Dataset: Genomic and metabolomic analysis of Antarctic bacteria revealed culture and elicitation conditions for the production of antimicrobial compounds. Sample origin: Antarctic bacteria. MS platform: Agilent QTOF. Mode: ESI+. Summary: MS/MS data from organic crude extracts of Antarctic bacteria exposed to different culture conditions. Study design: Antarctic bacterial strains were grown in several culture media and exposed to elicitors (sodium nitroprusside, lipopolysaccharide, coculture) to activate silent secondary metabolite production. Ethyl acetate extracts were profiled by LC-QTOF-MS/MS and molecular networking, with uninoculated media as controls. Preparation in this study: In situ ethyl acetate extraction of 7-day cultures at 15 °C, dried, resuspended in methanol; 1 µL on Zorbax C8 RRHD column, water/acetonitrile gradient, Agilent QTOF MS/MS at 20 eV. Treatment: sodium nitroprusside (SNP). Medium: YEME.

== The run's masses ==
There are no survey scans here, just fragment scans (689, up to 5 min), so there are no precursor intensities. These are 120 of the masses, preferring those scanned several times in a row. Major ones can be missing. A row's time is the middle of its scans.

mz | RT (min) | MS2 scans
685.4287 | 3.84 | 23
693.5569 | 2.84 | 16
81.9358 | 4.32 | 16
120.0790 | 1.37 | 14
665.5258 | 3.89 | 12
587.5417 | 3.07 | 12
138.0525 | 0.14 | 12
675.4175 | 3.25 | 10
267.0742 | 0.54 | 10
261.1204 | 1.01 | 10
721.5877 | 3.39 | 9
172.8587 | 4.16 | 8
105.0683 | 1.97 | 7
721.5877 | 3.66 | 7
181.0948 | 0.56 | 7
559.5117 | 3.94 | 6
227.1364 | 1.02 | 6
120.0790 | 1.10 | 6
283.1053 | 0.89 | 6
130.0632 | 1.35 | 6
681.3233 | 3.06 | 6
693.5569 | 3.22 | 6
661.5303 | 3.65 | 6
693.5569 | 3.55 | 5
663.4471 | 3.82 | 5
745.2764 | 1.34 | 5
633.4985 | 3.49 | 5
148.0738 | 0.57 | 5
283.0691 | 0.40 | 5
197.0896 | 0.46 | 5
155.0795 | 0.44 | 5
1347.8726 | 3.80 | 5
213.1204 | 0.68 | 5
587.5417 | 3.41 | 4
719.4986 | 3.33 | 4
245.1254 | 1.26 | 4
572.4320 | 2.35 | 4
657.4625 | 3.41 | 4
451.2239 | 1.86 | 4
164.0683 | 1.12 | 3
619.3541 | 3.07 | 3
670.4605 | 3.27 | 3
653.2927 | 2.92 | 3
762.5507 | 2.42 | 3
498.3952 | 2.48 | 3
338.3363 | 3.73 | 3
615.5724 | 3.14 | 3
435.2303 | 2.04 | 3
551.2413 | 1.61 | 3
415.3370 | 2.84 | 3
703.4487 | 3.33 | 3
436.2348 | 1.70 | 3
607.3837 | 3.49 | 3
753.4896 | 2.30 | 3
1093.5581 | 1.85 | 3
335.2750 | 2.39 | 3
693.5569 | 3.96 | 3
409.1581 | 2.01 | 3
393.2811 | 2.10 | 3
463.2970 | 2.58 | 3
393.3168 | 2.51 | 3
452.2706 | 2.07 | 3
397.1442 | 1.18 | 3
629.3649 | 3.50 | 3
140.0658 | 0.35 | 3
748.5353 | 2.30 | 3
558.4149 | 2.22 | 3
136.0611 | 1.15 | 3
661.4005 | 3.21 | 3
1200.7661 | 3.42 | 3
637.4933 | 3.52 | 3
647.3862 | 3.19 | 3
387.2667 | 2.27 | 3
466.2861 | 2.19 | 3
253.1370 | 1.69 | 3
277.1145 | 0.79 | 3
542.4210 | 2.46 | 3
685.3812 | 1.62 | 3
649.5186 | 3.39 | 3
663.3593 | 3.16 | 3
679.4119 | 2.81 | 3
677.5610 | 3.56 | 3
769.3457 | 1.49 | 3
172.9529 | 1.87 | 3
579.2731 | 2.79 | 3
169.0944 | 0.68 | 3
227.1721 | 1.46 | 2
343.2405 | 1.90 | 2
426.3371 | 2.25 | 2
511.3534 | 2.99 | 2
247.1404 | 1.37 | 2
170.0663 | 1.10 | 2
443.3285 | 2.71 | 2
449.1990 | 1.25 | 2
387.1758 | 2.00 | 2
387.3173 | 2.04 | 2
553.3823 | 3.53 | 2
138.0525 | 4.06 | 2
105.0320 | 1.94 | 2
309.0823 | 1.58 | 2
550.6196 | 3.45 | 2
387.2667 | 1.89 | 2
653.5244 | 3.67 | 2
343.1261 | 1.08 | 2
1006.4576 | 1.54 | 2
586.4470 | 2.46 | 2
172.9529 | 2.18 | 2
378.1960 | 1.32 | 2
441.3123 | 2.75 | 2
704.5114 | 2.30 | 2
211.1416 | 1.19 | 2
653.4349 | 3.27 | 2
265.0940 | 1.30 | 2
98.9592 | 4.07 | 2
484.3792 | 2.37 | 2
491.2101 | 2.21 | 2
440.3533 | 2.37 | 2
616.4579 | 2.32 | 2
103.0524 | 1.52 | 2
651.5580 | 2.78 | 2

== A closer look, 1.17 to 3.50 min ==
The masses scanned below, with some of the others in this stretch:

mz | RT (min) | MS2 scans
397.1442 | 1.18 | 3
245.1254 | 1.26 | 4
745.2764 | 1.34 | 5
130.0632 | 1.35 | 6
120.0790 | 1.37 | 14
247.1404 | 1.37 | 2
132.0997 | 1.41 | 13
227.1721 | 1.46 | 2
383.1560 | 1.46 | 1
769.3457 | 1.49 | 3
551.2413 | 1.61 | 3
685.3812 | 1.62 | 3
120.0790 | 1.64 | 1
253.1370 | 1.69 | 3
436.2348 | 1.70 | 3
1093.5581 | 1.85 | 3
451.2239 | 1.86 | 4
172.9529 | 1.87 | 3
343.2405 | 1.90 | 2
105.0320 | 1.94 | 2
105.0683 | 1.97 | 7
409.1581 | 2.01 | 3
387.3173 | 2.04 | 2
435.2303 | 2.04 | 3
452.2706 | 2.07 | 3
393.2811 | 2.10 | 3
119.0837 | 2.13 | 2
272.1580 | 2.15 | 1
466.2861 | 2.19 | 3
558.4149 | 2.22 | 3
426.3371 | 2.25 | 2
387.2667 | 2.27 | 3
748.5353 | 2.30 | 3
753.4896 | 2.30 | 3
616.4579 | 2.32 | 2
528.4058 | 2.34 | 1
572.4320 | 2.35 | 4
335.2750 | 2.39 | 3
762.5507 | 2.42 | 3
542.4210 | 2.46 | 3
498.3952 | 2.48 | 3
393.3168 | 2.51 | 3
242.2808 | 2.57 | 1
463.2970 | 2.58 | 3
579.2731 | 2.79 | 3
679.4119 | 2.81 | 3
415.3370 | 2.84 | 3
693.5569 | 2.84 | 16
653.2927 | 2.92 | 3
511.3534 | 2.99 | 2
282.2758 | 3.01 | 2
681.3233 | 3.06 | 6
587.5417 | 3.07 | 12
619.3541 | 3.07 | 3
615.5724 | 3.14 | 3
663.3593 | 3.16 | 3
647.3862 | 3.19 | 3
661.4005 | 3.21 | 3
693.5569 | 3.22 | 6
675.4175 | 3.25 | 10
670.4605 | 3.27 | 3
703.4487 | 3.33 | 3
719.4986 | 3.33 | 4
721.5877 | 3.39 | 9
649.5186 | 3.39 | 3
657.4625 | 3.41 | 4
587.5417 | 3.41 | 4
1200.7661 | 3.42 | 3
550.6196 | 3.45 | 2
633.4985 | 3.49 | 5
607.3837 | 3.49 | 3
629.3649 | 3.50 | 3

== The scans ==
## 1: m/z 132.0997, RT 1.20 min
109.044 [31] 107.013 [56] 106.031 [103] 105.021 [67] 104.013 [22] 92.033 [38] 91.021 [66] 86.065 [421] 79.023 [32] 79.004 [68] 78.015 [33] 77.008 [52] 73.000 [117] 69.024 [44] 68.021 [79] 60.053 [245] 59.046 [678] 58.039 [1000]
Ion formula C6H14NO2+; adduct and structure open. Some main peaks are unassigned, so the spectrum may be mixed.

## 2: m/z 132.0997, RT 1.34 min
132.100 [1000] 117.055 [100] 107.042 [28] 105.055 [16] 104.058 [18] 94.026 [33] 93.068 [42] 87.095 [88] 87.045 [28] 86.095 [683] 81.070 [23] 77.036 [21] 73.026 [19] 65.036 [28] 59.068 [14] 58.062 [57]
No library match. Formula: undetermined. Precursor loses CH2O2 to 86.095. By mass alone: 86.095 C5H12N+.

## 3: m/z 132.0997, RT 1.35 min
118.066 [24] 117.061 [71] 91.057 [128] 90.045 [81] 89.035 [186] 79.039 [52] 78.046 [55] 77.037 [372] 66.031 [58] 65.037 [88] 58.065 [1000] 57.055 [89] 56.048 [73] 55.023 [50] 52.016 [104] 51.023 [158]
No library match. Formula: undetermined. By mass alone: 58.065 C3H8N+, 56.048 C3H6N+.

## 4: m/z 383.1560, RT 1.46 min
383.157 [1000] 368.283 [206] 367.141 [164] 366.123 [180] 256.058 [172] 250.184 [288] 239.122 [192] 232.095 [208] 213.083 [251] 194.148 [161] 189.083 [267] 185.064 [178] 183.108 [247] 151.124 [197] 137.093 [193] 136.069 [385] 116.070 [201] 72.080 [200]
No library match. Formula: undetermined. By mass alone: 151.124 C9H15N2+, 116.070 C5H10NO2+, 72.080 C4H10N+.

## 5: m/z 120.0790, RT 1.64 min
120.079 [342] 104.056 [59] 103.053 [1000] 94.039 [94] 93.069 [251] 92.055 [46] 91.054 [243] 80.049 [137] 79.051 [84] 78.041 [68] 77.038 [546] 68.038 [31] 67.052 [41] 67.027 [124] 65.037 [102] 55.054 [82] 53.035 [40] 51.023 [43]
Ion formula C8H10N+; adduct and structure open. Estimated probability 0.92.
Peak assignments: 51.023: C4H3+; 55.054: C4H7+; 77.038: C6H5+; 80.049: C5H6N+; 91.054: C7H7+; 93.069: C7H9+; 103.053: C8H7+; 120.079: C8H10N+ (precursor)

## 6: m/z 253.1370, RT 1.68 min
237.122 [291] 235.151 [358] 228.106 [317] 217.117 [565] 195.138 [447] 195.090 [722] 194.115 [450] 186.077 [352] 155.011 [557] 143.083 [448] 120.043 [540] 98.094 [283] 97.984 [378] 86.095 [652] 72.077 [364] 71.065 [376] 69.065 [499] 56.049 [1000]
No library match. Formula: undetermined. Precursor loses 2 H2O to 217.117. By mass alone: 86.095 C5H12N+, 56.049 C3H6N+.

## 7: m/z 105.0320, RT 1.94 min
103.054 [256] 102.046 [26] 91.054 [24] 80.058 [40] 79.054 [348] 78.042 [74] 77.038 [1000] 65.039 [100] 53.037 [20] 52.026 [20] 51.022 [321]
Best ion formula, uncertain: C7H5O+. This scan alone may not settle the call. Estimated probability 0.73.
Peak assignments: 51.022: C4H3+; 77.038: C6H5+

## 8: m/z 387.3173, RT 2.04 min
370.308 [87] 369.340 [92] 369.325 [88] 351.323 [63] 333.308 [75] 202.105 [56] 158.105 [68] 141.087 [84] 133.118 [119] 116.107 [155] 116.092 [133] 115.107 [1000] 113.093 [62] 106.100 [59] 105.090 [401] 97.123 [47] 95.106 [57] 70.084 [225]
Best ion formula, uncertain: C21H43N2O4+. This scan alone may not settle the call.

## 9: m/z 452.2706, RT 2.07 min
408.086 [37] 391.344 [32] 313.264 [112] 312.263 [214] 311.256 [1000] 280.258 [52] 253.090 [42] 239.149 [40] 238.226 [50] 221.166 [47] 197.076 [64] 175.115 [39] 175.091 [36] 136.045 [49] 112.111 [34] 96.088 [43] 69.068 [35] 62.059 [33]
Ion formula C21H43NO7P+; adduct and structure open. Estimated probability 0.95. Class: Glycerophospholipids. This scan alone may not settle the call.
Peak assignments: 311.256: C19H35O3+

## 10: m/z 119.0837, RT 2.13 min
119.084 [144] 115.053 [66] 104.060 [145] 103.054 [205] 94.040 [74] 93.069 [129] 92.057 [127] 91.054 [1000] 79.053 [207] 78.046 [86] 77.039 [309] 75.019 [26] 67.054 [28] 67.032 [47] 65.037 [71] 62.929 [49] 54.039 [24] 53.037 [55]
Ion formula C9H11+; adduct and structure open. Estimated probability 1.00. Class: Benzene and substituted derivatives.
Peak assignments: 53.037: C4H5+; 65.037: C5H5+; 77.039: C6H5+; 79.053: C6H7+; 91.054: C7H7+; 93.069: C7H9+; 103.054: C8H7+; 119.084: C9H11+ (precursor)

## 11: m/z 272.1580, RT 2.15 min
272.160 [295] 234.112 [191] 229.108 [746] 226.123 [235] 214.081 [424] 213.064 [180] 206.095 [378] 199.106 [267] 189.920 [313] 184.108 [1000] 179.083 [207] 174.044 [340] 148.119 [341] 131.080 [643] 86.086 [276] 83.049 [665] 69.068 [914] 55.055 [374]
Best ion formula, uncertain: C15H23NNaO2+. Another ion of the same compound would help confirm this. Estimated probability 0.83.
Peak assignments: 55.055: C4H7+; 83.049: C5H7O+; 184.108: C11H15NNa+; 214.081: C11H13NNaO2+; 272.160: C15H23NNaO2+ (precursor)

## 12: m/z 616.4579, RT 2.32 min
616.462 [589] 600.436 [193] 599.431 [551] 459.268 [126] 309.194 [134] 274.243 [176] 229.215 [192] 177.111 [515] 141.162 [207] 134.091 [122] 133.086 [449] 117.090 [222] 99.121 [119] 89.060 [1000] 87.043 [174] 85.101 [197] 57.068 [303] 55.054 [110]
C30H66NO11+; most likely C30H62O11 as [M+NH4]+. No structure assigned. Estimated probability 0.93. Class: Organooxygen compounds.
Possible structures for C30H62O11 [M+NH4]+ (probability): CCCCCCCCCCOCCOCCOCCOCCOCCOCCOCCOCCOCCOCCO, p=0.46; not listed, p=0.54
Peak assignments: 55.054: C4H7+; 57.068: C4H9+; 85.101: C6H13+; 87.043: C4H7O2+; 89.060: C4H9O2+; 117.090: C6H13O2+; 133.086: C6H13O3+; 141.162: C10H21+; 177.111: C8H17O4+; 229.215: C14H29O2+; 599.431: C30H63O11+; 616.462: C30H66NO11+ (precursor)

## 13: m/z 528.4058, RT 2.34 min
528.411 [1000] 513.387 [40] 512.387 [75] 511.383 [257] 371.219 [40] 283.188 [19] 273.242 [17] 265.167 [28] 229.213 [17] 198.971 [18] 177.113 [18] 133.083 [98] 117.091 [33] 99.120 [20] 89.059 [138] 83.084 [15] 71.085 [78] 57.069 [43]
C26H58NO9+; most likely C26H54O9 as [M+NH4]+. No structure assigned. Estimated probability 0.91. Class: Organooxygen compounds.
Possible structures for C26H54O9 [M+NH4]+ (probability): CCCCCCCCCCOCCOCCOCCOCCOCCOCCOCCOCCO, p=0.49; CC(C)CCCCCCCOCCOCCOCCOCCOCCOCCOCCOCCO, p=0.05; not listed, p=0.46
Peak assignments: 57.069: C4H9+; 71.085: C5H11+; 83.084: C6H11+; 89.059: C4H9O2+; 117.091: C6H13O2+; 177.113: C8H17O4+; 273.242: C16H33O3+; 283.188: C16H27O4+; 511.383: C26H55O9+; 528.411: C26H58NO9+ (precursor)

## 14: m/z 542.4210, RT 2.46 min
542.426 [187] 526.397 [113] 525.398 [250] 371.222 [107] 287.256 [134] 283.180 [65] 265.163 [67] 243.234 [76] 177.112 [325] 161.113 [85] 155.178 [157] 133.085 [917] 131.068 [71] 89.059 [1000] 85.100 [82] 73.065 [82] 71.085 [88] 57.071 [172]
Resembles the [M+NH4]+ spectrum of Polidocanol (CCCCCCCCCCCCOCCOCCOCCOCCOCCOCCOCCOCCOCCO, m/z 600.4681); the precursor differs by -C3H6O. So [M+NH4]+ of C27H56O9. The formula is firmer than the structure.
Peak assignments: 57.071: C4H9+; 71.085: C5H11+; 73.065: C4H9O+; 85.100: C6H13+; 89.059: C4H9O2+; 133.085: C6H13O3+; 155.178: C11H23+; 177.112: C8H17O4+; 265.163: C12H25O6+; 525.398: C27H57O9+; 542.426: C27H60NO9+ (precursor)

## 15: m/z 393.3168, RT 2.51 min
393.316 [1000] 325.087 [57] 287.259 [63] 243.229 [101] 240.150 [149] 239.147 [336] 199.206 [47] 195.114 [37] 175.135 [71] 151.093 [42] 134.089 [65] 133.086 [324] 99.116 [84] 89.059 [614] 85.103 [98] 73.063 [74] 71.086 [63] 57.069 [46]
C21H45O6+; most likely C21H44O6 as [M+H]+. No structure assigned. Estimated probability 0.95. Class: Organooxygen compounds.
Possible structures for C21H44O6 [M+H]+ (probability): 2-[2-[2-[2-(2-undecoxyethoxy)ethoxy]ethoxy]ethoxy]ethanol, CCCCCCCCCCCOCCOCCOCCOCCOCCO, p=0.46; CC(C)CCCCCCCCOCCOCCOCCOCCOCCO, p=0.08; not listed, p=0.46
Peak assignments: 57.069: C4H9+; 71.086: C5H11+; 73.063: C4H9O+; 99.116: C7H15+; 199.206: C13H27O+; 239.147: C10H23O6+; 243.229: C15H31O2+; 287.259: C17H35O3+; 393.316: C21H45O6+ (precursor)

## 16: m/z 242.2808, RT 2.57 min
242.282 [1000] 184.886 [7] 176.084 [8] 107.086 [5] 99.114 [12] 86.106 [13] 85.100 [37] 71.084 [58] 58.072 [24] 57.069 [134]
Ion formula C16H36N+; adduct and structure open. Estimated probability 1.00. Class: Organonitrogen compounds.
Peak assignments: 57.069: C4H9+; 71.084: C5H11+; 85.100: C6H13+; 242.282: C16H36N+ (precursor)

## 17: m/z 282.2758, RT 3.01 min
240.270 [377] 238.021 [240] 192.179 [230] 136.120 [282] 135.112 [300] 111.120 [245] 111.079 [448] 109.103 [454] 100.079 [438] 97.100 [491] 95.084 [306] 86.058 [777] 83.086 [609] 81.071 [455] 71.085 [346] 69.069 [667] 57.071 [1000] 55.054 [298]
Ion formula C18H36NO+; adduct and structure open. Estimated probability 0.93.
Peak assignments: 55.054: C4H7+; 57.071: C4H9+; 69.069: C5H9+; 71.085: C5H11+; 81.071: C6H9+; 83.086: C6H11+; 86.058: C4H8NO+; 95.084: C7H11+; 97.100: C7H13+; 111.079: C7H11O+

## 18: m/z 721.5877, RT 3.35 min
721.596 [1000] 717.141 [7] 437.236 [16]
Best ion formula, uncertain: C51H77O2+. This scan alone may not settle the call.

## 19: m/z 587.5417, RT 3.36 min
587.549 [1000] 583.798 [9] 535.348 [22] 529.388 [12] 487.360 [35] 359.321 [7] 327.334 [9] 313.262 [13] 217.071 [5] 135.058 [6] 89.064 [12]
Ion formula C36H72N2NaO2+; adduct and structure open. Another ion of the same compound would help confirm this.

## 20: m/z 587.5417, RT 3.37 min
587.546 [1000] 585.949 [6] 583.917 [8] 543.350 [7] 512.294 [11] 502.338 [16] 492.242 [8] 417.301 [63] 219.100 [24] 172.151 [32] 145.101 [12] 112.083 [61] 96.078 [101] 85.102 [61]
Ion formula C36H72N2NaO2+; adduct and structure open. Another ion of the same compound would help confirm this.

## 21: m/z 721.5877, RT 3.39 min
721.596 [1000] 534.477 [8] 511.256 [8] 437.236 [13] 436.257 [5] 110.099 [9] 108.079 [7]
Best ion formula, uncertain: C51H77O2+. This scan alone may not settle the call.

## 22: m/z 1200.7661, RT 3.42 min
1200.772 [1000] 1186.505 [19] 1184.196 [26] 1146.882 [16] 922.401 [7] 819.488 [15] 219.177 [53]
Best ion formula, uncertain: C73H108NaO12+. What was isolated is the M+1 isotope of that ion.

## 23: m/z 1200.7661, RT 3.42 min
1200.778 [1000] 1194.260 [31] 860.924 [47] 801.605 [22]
Best ion formula, uncertain: C73H108NaO12+. What was isolated is the M+1 isotope of that ion.

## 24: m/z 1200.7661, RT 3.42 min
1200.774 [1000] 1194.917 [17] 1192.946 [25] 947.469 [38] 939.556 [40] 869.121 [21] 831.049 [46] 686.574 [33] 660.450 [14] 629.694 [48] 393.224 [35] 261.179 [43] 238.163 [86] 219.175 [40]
Best ion formula, uncertain: C73H108NaO12+. What was isolated is the M+1 isotope of that ion.

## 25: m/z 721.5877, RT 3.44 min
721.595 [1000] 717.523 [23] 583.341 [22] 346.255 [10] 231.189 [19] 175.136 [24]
Best ion formula, uncertain: C51H77O2+. This scan alone may not settle the call.

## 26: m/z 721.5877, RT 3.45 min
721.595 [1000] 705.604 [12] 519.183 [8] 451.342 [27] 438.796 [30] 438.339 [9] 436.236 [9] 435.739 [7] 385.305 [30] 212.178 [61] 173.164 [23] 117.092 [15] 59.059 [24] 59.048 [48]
Best ion formula, uncertain: C51H77O2+. This scan alone may not settle the call.

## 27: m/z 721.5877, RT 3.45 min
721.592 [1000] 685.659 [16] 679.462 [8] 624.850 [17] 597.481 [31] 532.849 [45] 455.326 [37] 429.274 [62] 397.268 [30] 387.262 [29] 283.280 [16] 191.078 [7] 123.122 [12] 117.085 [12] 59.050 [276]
Tentatively CC(=CCCC(C)=CCCC(C)CCCC(C)CCCC(C)=CCC1=C(C)C(=O)c2ccccc2C1=O)CCC=C(C)CCC1C(C)=CCCC1(C)C or a related isomer (C51H76O2, [M+H]+). This scan alone may not settle the call. Estimated probability 0.60.
Peak assignments: 59.050: C3H7O+; 429.274: C30H37O2+; 455.326: C33H43O+; 721.592: C51H77O2+ (precursor)

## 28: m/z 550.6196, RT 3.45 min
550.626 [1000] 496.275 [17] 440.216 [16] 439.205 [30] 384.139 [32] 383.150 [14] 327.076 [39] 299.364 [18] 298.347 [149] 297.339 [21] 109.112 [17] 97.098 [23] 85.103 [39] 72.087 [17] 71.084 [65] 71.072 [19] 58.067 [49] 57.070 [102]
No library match. Formula: undetermined. By mass alone: 71.084 C5H11+, 57.070 C4H9+.

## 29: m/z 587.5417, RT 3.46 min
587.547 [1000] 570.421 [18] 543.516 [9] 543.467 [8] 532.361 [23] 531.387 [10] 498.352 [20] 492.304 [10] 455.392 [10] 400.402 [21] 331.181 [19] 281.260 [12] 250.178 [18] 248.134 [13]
Best ion formula, uncertain: C36H72N2NaO2+. Another ion of the same compound would help confirm this.

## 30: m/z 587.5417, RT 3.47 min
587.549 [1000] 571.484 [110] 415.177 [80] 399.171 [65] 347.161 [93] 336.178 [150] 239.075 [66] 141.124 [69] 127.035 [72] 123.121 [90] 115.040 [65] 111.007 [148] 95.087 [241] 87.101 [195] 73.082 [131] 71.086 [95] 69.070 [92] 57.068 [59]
Best ion formula, uncertain: C36H72N2NaO2+. Another ion of the same compound would help confirm this.

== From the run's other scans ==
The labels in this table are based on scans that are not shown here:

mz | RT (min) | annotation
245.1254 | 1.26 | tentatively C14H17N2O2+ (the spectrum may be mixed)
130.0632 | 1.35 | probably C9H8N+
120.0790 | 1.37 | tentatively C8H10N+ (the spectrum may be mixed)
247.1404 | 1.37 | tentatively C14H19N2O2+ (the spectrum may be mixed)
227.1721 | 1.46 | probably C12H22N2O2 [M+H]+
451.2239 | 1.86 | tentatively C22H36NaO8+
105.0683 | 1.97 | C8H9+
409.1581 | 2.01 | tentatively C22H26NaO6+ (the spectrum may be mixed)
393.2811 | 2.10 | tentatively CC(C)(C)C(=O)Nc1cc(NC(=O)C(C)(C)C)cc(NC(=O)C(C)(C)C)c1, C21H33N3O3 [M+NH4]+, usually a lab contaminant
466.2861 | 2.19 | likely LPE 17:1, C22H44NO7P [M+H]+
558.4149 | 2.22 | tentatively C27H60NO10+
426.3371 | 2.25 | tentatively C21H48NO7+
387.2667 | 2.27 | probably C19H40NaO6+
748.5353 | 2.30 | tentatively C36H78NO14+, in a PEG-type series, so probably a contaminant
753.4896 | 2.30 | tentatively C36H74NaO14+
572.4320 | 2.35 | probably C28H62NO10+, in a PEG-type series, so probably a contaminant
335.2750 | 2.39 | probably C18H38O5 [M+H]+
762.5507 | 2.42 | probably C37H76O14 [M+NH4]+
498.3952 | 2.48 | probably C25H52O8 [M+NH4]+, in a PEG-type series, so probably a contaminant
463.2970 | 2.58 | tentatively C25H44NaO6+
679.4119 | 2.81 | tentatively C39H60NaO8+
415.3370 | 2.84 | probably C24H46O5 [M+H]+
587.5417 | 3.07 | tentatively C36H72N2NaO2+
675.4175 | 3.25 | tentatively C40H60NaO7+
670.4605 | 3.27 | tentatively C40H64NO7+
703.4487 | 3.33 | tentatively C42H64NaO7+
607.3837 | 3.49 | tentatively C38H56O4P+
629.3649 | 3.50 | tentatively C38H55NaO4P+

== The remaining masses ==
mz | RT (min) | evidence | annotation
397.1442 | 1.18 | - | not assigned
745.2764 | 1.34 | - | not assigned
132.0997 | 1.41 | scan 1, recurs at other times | probably C6H14NO2+ (the spectrum may be mixed) (perhaps background, or a peak's tail)
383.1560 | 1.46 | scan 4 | not assigned
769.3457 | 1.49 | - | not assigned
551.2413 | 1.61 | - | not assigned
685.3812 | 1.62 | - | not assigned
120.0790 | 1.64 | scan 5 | C8H10N+
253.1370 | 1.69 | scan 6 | not assigned
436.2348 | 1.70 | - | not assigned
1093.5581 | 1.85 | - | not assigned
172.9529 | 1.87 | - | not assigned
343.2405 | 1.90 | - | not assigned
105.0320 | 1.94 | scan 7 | tentatively C7H5O+
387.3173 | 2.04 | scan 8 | tentatively C21H43N2O4+
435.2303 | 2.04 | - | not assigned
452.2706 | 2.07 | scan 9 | probably C21H43NO7P+
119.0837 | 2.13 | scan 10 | C9H11+
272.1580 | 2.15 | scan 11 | tentatively C15H23NNaO2+
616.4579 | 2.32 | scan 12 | probably C30H62O11 [M+NH4]+, in a PEG-type series, so probably a contaminant
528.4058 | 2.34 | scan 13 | probably C26H54O9 [M+NH4]+, in a PEG-type series, so probably a contaminant
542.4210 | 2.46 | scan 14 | probably C27H56O9 [M+NH4]+, in a PEG-type series, so probably a contaminant
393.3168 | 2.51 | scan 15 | probably C21H44O6 [M+H]+
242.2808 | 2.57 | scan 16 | C16H36N+
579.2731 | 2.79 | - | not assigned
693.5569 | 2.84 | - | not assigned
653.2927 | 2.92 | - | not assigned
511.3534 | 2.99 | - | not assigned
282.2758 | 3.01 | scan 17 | C18H36NO+
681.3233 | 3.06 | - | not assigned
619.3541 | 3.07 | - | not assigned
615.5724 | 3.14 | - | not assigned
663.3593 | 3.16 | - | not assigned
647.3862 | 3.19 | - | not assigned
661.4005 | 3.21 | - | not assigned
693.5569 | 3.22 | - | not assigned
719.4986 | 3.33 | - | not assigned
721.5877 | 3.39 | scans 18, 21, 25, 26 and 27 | tentatively CC(=CCCC(C)=CCCC(C)CCCC(C)CCCC(C)=CCC1=C(C)C(=O)c2ccccc2C1=O)CCC=C(C)CCC1C(C)=CCCC1(C)C or an isomer, C51H76O2 [M+H]+
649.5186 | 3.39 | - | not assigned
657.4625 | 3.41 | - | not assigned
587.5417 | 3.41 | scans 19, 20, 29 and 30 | probably C36H72N2NaO2+
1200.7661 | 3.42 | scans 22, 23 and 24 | perhaps an isotope peak of C73H108NaO12+
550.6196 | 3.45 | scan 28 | not assigned
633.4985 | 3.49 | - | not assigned